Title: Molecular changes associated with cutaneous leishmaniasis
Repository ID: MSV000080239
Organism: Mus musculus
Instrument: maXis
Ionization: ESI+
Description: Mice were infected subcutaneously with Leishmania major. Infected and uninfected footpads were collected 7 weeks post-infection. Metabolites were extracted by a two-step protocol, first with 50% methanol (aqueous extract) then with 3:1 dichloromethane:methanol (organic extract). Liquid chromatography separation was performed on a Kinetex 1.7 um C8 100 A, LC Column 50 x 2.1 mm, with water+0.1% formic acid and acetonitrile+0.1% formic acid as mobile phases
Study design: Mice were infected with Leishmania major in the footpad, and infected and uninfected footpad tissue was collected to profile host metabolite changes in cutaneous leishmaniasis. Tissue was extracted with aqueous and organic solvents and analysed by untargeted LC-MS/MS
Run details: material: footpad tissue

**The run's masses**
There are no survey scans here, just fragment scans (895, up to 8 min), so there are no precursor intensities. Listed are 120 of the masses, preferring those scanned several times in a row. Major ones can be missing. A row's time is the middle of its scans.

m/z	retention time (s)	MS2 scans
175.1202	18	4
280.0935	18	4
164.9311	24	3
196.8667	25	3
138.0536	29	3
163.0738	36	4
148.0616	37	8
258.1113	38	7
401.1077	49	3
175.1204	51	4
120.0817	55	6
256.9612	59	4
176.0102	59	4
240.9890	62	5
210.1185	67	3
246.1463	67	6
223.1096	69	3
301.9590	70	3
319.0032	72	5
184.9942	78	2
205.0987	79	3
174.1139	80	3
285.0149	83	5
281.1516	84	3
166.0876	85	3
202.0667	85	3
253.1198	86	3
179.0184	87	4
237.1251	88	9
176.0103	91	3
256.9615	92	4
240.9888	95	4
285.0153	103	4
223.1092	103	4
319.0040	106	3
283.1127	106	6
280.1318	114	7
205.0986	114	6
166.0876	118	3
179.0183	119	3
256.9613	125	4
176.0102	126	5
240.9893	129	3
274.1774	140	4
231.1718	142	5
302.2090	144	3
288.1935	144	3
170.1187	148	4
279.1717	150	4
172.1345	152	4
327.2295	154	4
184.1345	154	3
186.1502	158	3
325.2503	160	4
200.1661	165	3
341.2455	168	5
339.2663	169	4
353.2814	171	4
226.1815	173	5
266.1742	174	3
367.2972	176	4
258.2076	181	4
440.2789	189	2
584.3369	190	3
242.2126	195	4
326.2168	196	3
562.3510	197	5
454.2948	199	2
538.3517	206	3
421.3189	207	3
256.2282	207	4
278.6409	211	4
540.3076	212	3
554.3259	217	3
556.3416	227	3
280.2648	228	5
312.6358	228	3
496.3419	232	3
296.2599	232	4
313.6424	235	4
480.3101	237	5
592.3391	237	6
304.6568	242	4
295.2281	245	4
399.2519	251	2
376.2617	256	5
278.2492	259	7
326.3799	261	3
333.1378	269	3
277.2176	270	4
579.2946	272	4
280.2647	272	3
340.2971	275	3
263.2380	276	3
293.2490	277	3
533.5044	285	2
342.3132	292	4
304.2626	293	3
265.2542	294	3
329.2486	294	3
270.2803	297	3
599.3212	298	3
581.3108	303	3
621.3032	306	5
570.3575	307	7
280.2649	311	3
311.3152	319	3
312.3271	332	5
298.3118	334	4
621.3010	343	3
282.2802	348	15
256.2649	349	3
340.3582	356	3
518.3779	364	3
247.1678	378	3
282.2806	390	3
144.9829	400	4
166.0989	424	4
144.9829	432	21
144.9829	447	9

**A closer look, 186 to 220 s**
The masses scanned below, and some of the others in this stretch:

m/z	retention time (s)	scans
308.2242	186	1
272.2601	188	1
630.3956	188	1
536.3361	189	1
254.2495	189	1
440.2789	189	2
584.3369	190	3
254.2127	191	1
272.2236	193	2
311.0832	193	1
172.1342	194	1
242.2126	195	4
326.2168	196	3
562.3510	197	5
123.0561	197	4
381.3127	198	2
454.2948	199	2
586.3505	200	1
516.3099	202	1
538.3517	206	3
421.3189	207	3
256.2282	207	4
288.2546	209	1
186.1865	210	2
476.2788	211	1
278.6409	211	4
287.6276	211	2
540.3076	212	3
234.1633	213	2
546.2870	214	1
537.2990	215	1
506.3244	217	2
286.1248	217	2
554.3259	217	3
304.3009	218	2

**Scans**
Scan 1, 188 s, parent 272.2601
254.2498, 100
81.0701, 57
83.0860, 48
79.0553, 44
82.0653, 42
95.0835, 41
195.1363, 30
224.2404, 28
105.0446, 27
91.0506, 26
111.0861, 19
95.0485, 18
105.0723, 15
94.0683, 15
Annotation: Composition C16H34NO2+; not identified further.
Annotated peaks:
  79.0553 C6H7+
  81.0701 C6H9+
  82.0653 C5H8N+
  83.0860 C6H11+
  95.0485 C6H7O+
  224.2404 C15H30N+ (CH4O2 lost)
  254.2498 C16H32NO+ (H2O lost)

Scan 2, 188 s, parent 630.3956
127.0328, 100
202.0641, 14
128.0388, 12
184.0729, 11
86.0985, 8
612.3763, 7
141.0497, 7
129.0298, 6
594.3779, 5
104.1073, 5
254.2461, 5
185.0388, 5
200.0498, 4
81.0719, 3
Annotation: Fragments with one fitting formula: 104.1073 C5H14NO+, 86.0985 C5H12N+.

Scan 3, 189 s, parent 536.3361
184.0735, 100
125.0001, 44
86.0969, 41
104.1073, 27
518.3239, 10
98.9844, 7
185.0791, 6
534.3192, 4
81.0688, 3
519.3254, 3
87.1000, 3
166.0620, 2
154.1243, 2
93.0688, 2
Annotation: Ion C26H51NO8P+, likely [M+H]+ of C26H50NO8P; structure open.
Annotated peaks:
  86.0969 C5H12N+
  98.9844 H4O4P+
  104.1073 C5H14NO+
  125.0001 C2H6O4P+
  184.0735 C5H15NO4P+
  518.3239 C26H49NO7P+ (H2O lost)

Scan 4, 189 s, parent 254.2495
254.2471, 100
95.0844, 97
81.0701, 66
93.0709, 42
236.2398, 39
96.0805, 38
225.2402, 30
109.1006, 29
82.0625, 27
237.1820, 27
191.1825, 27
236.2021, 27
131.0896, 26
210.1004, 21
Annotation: Best ion formula, uncertain: C16H32NO+.
Annotated peaks:
  81.0701 C6H9+
  93.0709 C7H9+
  95.0844 C7H11+
  96.0805 C6H10N+
  109.1006 C8H13+
  236.2398 C16H30N+ (H2O lost)
  254.2471 C16H32NO+ (precursor)

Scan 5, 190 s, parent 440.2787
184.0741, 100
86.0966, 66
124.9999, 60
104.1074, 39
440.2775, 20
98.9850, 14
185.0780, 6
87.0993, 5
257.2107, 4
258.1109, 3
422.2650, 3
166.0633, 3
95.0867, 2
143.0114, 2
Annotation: [M+H]+ of LPC 12:0, C20H42NO7P (rule-based lipid annotation). Branching and the place of the chain on the backbone are not determined.
Annotated peaks:
  86.0966 C5H12N+
  98.9850 H4O4P+
  104.1074 C5H14NO+
  124.9999 C2H6O4P+
  257.2107 C15H29O3+
  440.2775 C20H43NO7P+ (precursor)

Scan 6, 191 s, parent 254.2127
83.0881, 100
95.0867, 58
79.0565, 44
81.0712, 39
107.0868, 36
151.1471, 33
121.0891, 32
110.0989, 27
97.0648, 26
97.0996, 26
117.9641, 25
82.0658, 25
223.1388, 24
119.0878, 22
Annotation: Fragments with one fitting formula: 107.0868 C8H11+, 97.0996 C7H13+, 95.0867 C7H11+, 82.0658 C5H8N+, 81.0712 C6H9+.

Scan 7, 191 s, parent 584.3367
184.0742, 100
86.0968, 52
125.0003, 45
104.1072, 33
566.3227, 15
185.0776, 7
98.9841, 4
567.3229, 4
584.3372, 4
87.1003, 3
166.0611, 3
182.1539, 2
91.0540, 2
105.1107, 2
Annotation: Composition C28H52NNaO8P+; not identified further. This ion alone may not settle the call.
Annotated peaks:
  86.0968 C5H12N+
  104.1072 C5H14NO+
  566.3227 C28H50NNaO7P+ (H2O lost)
  584.3372 C28H52NNaO8P+ (precursor)

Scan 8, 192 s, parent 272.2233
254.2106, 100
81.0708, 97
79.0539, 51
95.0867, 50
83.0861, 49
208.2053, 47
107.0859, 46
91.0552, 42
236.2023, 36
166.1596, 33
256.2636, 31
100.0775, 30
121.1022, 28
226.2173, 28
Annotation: Ion C15H30NO3+, likely [M+H]+ of C15H29NO3; structure open.
Annotated peaks:
  79.0539 C6H7+
  81.0708 C6H9+
  83.0861 C6H11+
  91.0552 C7H7+
  95.0867 C7H11+
  100.0775 C5H10NO+
  107.0859 C8H11+
  121.1022 C9H13+
  166.1596 C11H20N+
  208.2053 C14H26N+ (CH2O2 + H2O lost)
  226.2173 C14H28NO+ (CH2O2 lost)
  236.2023 C15H26NO+ (2 H2O lost)
  254.2106 C15H28NO2+ (H2O lost)
Chance of each structure for C15H29NO3 [M+H]+:
  15-amino-15-oxopentadecanoic acid, NC(=O)CCCCCCCCCCCCCC(=O)O (in silico) 0.13
  none of these 0.87

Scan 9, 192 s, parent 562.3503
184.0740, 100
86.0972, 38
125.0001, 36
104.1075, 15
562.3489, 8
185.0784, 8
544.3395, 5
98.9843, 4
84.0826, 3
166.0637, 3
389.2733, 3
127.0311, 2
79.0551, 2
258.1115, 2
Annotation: Probably PC 20:2, C28H52NO8P, as [M+H]+.
Annotated peaks:
  86.0972 C5H12N+
  98.9843 H4O4P+
  104.1075 C5H14NO+
  125.0001 C2H6O4P+
  544.3395 C28H51NO7P+ (H2O lost)
  562.3489 C28H53NO8P+ (precursor)

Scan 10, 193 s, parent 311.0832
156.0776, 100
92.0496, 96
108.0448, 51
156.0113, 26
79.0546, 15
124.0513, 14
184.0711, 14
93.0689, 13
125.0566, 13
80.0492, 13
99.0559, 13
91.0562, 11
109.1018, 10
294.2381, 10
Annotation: Likely Sulfadimethoxine, COc1cc(NS(=O)(=O)c2ccc(N)cc2)nc(OC)n1 (C12H14N4O4S, [M+H]+).
Annotated peaks:
  79.0546 C6H7+
  80.0492 C5H6N+
  92.0496 C6H6N+
  93.0689 C7H9+
  99.0559 C4H7N2O+
  108.0448 C6H6NO+
  109.1018 C8H13+
  124.0513 C5H6N3O+
  125.0566 C2H9N2O4+
  156.0113 C6H6NO2S+
  156.0776 C6H10N3O2+
  184.0711 C7H10N3O3+
Chance of each structure for C12H14N4O4S [M+H]+:
  Sulfadimethoxine, COc1cc(NS(=O)(=O)c2ccc(N)cc2)nc(OC)n1 0.78
  sulphamoprine, COc1cc(OC)nc(NS(=O)(=O)c2ccc(N)cc2)n1 0.04
  none of these 0.18

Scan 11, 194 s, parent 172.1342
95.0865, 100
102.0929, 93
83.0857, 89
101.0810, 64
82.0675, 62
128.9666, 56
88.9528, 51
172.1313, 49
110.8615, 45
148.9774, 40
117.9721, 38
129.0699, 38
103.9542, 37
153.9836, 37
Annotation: Best ion formula, uncertain: C9H18NO2+.

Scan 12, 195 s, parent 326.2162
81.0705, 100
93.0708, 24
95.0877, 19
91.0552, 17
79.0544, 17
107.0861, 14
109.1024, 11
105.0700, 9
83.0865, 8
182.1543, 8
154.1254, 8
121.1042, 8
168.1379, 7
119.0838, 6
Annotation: Best ion formula, uncertain: C18H32NO2S+.
Annotated peaks:
  79.0544 C6H7+
  81.0705 C6H9+
  83.0865 C6H11+
  91.0552 C7H7+
  93.0708 C7H9+
  105.0700 C8H9+
  107.0861 C8H11+
  109.1024 C8H13+
  168.1379 C10H18NO+
  182.1543 C11H20NO+

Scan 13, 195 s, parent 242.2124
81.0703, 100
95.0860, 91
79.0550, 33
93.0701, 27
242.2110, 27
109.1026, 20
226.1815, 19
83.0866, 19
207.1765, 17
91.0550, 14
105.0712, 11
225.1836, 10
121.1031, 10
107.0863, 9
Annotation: Composition C14H28NO2+; not identified further.
Annotated peaks:
  79.0550 C6H7+
  81.0703 C6H9+
  83.0866 C6H11+
  91.0550 C7H7+
  93.0701 C7H9+
  95.0860 C7H11+
  105.0712 C8H9+
  107.0863 C8H11+
  109.1026 C8H13+
  121.1031 C9H13+
  207.1765 C14H23O+ (H2O + NH3 lost)
  225.1836 C14H25O2+ (NH3 lost)
  226.1815 C13H24NO2+ (CH4 lost)
  242.2110 C14H28NO2+ (precursor)

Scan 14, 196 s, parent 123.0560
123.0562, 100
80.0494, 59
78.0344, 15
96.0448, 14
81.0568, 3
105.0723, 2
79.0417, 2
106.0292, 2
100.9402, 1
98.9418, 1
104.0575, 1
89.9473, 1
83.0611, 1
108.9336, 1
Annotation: Likely Nicotinamide, NC(=O)c1cccnc1 (C6H6N2O, [M+H]+).
Annotated peaks:
  78.0344 C5H4N+ (CH3NO lost)
  80.0494 C5H6N+ (HNCO lost)
  96.0448 C5H6NO+ (HCN lost)
  123.0562 C6H7N2O+ (precursor)
Chance of each structure for C6H6N2O [M+H]+:
  Nicotinamide, NC(=O)c1cccnc1 0.90
  none of these 0.10

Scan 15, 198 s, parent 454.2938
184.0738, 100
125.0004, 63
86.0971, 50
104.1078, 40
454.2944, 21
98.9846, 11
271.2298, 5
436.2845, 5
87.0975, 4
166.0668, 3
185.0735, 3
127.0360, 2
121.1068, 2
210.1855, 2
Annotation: Lipid: LPC 13:0 (C21H44NO7P, [M+H]+). Branching and the place of the chain on the backbone are not determined.
Annotated peaks:
  86.0971 C5H12N+
  98.9846 H4O4P+
  104.1078 C5H14NO+
  125.0004 C2H6O4P+
  184.0738 C5H15NO4P+
  436.2845 C21H43NO6P+ (H2O lost)
  454.2944 C21H45NO7P+ (precursor)

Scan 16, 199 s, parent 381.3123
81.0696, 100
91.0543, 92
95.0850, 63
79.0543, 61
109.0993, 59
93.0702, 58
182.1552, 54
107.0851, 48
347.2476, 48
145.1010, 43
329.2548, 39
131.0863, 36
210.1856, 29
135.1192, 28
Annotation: Best ion formula, uncertain: C22H41N2O3+. A better scan would help confirm this.
Annotated peaks:
  79.0543 C6H7+
  81.0696 C6H9+
  91.0543 C7H7+
  93.0702 C7H9+
  95.0850 C7H11+
  107.0851 C8H11+
  131.0863 C10H11+
  145.1010 C11H13+
  182.1552 C11H20NO+
  210.1856 C13H24NO+

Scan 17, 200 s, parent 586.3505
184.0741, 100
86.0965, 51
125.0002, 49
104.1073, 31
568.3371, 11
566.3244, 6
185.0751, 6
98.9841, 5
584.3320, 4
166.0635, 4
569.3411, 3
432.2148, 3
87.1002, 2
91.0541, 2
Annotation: Lipid PC 22:4 (C30H52NO8P, [M+H]+); chains and positions are not fixed.
Annotated peaks:
  86.0965 C5H12N+
  98.9841 H4O4P+
  104.1073 C5H14NO+
  125.0002 C2H6O4P+
  568.3371 C30H51NO7P+ (H2O lost)

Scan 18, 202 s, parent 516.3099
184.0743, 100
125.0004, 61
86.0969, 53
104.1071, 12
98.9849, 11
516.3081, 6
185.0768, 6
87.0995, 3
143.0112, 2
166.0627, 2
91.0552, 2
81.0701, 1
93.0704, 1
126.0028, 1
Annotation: [M+H]+ of LPC 18:4, C26H46NO7P (rule-based lipid annotation). Double-bond position and branching are not determined.
Annotated peaks:
  86.0969 C5H12N+
  98.9849 H4O4P+
  104.1071 C5H14NO+
  125.0004 C2H6O4P+
  516.3081 C26H47NO7P+ (precursor)

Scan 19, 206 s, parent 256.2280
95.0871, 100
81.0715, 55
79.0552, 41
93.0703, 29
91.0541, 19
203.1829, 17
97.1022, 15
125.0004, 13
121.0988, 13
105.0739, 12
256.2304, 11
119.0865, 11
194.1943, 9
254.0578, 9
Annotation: Composition C15H30NO2+; not identified further.
Annotated peaks:
  79.0552 C6H7+
  81.0715 C6H9+
  91.0541 C7H7+
  93.0703 C7H9+
  95.0871 C7H11+
  97.1022 C7H13+
  119.0865 C9H11+
  256.2304 C15H30NO2+ (precursor)

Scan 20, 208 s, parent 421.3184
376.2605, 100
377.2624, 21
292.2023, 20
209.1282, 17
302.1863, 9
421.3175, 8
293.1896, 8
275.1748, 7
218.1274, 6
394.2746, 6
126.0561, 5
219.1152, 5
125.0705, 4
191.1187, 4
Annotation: Formula candidates: C23H41N4O3+, score 0.15. Mass differences fit C2H7N to 376.2605.

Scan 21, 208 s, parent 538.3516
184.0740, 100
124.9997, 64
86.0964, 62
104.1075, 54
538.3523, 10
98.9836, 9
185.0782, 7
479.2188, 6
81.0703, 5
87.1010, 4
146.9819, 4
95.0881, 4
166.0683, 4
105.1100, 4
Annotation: Ion C26H53NO8P+, likely [M+H]+ of C26H52NO8P; structure open.
Annotated peaks:
  81.0703 C6H9+
  86.0964 C5H12N+
  98.9836 H4O4P+
  104.1075 C5H14NO+
  124.9997 C2H6O4P+
  538.3523 C26H53NO8P+ (precursor)

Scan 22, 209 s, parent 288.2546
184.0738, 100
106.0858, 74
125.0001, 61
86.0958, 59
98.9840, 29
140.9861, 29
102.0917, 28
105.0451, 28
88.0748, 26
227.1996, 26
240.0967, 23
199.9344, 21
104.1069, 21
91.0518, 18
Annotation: Fragments with one fitting formula: 106.0858 C4H12NO2+, 104.1069 C5H14NO+, 88.0748 C4H10NO+, 86.0958 C5H12N+.

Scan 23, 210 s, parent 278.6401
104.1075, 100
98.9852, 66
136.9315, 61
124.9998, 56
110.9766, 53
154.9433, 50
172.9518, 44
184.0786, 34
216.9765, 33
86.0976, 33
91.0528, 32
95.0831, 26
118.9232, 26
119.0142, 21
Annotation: No confident match or formula.

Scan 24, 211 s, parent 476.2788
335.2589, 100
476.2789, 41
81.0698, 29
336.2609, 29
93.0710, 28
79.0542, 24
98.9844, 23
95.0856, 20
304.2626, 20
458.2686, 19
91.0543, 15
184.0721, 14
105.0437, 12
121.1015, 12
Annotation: Composition C23H43NO7P+; not identified further.
Annotated peaks:
  79.0542 C6H7+
  81.0698 C6H9+
  91.0543 C7H7+
  93.0710 C7H9+
  95.0856 C7H11+
  98.9844 H4O4P+
  121.1015 C9H13+
  184.0721 C5H15NO4P+
  304.2626 C20H34NO+
  335.2589 C21H35O3+
  458.2686 C23H41NO6P+ (H2O lost)
  476.2789 C23H43NO7P+ (precursor)

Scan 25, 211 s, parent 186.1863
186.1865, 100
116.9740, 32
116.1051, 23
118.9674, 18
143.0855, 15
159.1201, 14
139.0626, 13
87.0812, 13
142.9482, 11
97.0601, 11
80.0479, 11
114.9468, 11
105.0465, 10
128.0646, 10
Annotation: Best ion formula, uncertain: C11H24NO+. A better scan would help confirm this. Some main peaks are unassigned, so the spectrum may be mixed.

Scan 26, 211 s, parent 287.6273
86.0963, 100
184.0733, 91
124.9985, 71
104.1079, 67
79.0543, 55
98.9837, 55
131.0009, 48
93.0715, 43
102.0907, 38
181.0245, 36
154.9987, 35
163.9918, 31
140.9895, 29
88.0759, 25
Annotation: Fragments with one fitting formula: 86.0963 C5H12N+.

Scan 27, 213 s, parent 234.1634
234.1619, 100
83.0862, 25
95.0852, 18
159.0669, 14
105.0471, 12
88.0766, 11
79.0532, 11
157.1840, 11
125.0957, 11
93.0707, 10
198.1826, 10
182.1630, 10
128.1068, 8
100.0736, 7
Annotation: Tentatively 12-chlorododecanamide, NC(=O)CCCCCCCCCCCCl or a related isomer (C12H24ClNO, [M+H]+). A better scan would help confirm this.
Annotated peaks:
  79.0532 C6H7+
  83.0862 C6H11+
  88.0766 C4H10NO+
  93.0707 C7H9+
  95.0852 C7H11+
  105.0471 C5H10Cl+
  125.0957 C8H13O+
  128.1068 C7H14NO+
  234.1619 C12H25ClNO+ (precursor)

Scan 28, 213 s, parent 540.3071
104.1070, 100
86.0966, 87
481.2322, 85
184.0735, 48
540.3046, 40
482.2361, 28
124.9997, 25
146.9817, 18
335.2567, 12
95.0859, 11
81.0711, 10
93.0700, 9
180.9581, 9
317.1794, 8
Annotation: Ion C26H48NNaO7P+, likely [M+Na]+ of C26H48NO7P; structure open.
Annotated peaks:
  81.0711 C6H9+
  86.0966 C5H12N+
  93.0700 C7H9+
  95.0859 C7H11+
  104.1070 C5H14NO+
  146.9817 C2H5NaO4P+
  481.2322 C23H39NaO7P+ (C3H9N lost)
  540.3046 C26H48NNaO7P+ (precursor)

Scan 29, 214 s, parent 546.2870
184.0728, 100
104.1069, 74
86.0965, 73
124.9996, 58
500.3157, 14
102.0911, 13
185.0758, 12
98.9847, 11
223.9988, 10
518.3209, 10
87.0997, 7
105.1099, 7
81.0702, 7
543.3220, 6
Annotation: Formula candidates: C23H49NO9PS+, score 0.77. If right, neutral C23H48NO9PS, [M+H]+. Under C23H49NO9PS+: fragments: 184.0728 C5H15NO4P+, 124.9996 C2H6O4P+, 104.1069 C5H14NO+, 102.0911 C5H12NO+, 98.9847 H4O4P+, 86.0965 C5H12N+, 81.0702 C6H9+.

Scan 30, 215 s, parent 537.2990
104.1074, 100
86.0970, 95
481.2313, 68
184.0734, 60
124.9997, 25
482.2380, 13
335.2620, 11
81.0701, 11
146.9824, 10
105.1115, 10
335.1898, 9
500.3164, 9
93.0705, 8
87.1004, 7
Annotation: Fragments with one fitting formula: 104.1074 C5H14NO+, 86.0970 C5H12N+.

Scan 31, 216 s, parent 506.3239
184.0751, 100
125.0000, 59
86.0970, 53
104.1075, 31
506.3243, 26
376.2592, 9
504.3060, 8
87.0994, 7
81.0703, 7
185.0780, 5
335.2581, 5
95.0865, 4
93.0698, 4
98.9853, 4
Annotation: Level 3: LPC 17:2 | C25H48NO7P | [M+H]+.
Annotated peaks:
  81.0703 C6H9+
  86.0970 C5H12N+
  93.0698 C7H9+
  95.0865 C7H11+
  98.9853 H4O4P+
  104.1075 C5H14NO+
  125.0000 C2H6O4P+
  335.2581 C21H35O3+
  376.2592 C19H39NO4P+
  506.3243 C25H49NO7P+ (precursor)

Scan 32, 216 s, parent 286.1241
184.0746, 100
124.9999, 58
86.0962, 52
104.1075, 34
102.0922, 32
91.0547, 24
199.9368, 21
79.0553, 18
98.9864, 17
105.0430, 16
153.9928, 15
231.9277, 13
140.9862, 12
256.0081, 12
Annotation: Fragments with one fitting formula: 104.1075 C5H14NO+, 86.0962 C5H12N+, 79.0553 C6H7+.

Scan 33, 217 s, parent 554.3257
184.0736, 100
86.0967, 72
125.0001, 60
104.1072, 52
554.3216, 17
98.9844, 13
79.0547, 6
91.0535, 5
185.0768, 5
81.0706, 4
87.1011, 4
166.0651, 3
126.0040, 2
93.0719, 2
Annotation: LPC 21:6, C29H48NO7P, [M+H]+; lysophosphatidylcholine by its class-specific fragments.
Annotated peaks:
  79.0547 C6H7+
  81.0706 C6H9+
  86.0967 C5H12N+
  91.0535 C7H7+
  98.9844 H4O4P+
  104.1072 C5H14NO+
  125.0001 C2H6O4P+
  184.0736 C5H15NO4P+
  554.3216 C29H49NO7P+ (precursor)

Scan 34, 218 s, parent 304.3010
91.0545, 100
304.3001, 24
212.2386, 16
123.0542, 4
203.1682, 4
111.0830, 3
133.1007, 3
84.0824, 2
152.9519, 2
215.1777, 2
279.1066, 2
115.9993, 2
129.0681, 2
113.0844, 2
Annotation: Composition C21H38N+; not identified further.
Annotated peaks:
  91.0545 C7H7+
  212.2386 C14H30N+ (C7H8 lost)
  304.3001 C21H38N+ (precursor)

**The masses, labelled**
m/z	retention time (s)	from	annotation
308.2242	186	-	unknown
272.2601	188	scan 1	C16H34NO2+
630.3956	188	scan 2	unknown
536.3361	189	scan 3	probably C26H50NO8P [M+H]+
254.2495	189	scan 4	tentatively C16H32NO+
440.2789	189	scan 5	LPC 12:0, C20H42NO7P [M+H]+
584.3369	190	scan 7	probably C28H52NNaO8P+
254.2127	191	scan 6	unknown
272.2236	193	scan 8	probably C15H29NO3 [M+H]+
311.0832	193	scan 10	likely Sulfadimethoxine, C12H14N4O4S [M+H]+, often an added standard
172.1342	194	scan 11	tentatively C9H18NO2+
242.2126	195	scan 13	C14H28NO2+
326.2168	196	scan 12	tentatively C18H32NO2S+
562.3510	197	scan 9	likely PC 20:2, C28H52NO8P [M+H]+
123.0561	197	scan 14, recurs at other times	likely Nicotinamide, C6H6N2O [M+H]+ (perhaps background, or a peak's tail)
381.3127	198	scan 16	tentatively C22H41N2O3+
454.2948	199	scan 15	LPC 13:0, C21H44NO7P [M+H]+
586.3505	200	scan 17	PC 22:4, C30H52NO8P [M+H]+
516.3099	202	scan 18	LPC 18:4, C26H46NO7P [M+H]+
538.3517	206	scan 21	probably C26H52NO8P [M+H]+
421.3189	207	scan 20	unknown
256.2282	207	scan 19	C15H30NO2+
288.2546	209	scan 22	unknown
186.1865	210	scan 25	tentatively C11H24NO+ (the spectrum may be mixed)
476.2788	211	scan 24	C23H43NO7P+
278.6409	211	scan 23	unknown
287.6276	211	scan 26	unknown
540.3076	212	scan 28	probably C26H48NO7P [M+Na]+
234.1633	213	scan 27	tentatively 12-chlorododecanamide or an isomer, C12H24ClNO [M+H]+
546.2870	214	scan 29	unknown
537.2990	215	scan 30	unknown
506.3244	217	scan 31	LPC 17:2, C25H48NO7P [M+H]+
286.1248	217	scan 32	unknown
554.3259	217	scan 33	LPC 21:6, C29H48NO7P [M+H]+
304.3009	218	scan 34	C21H38N+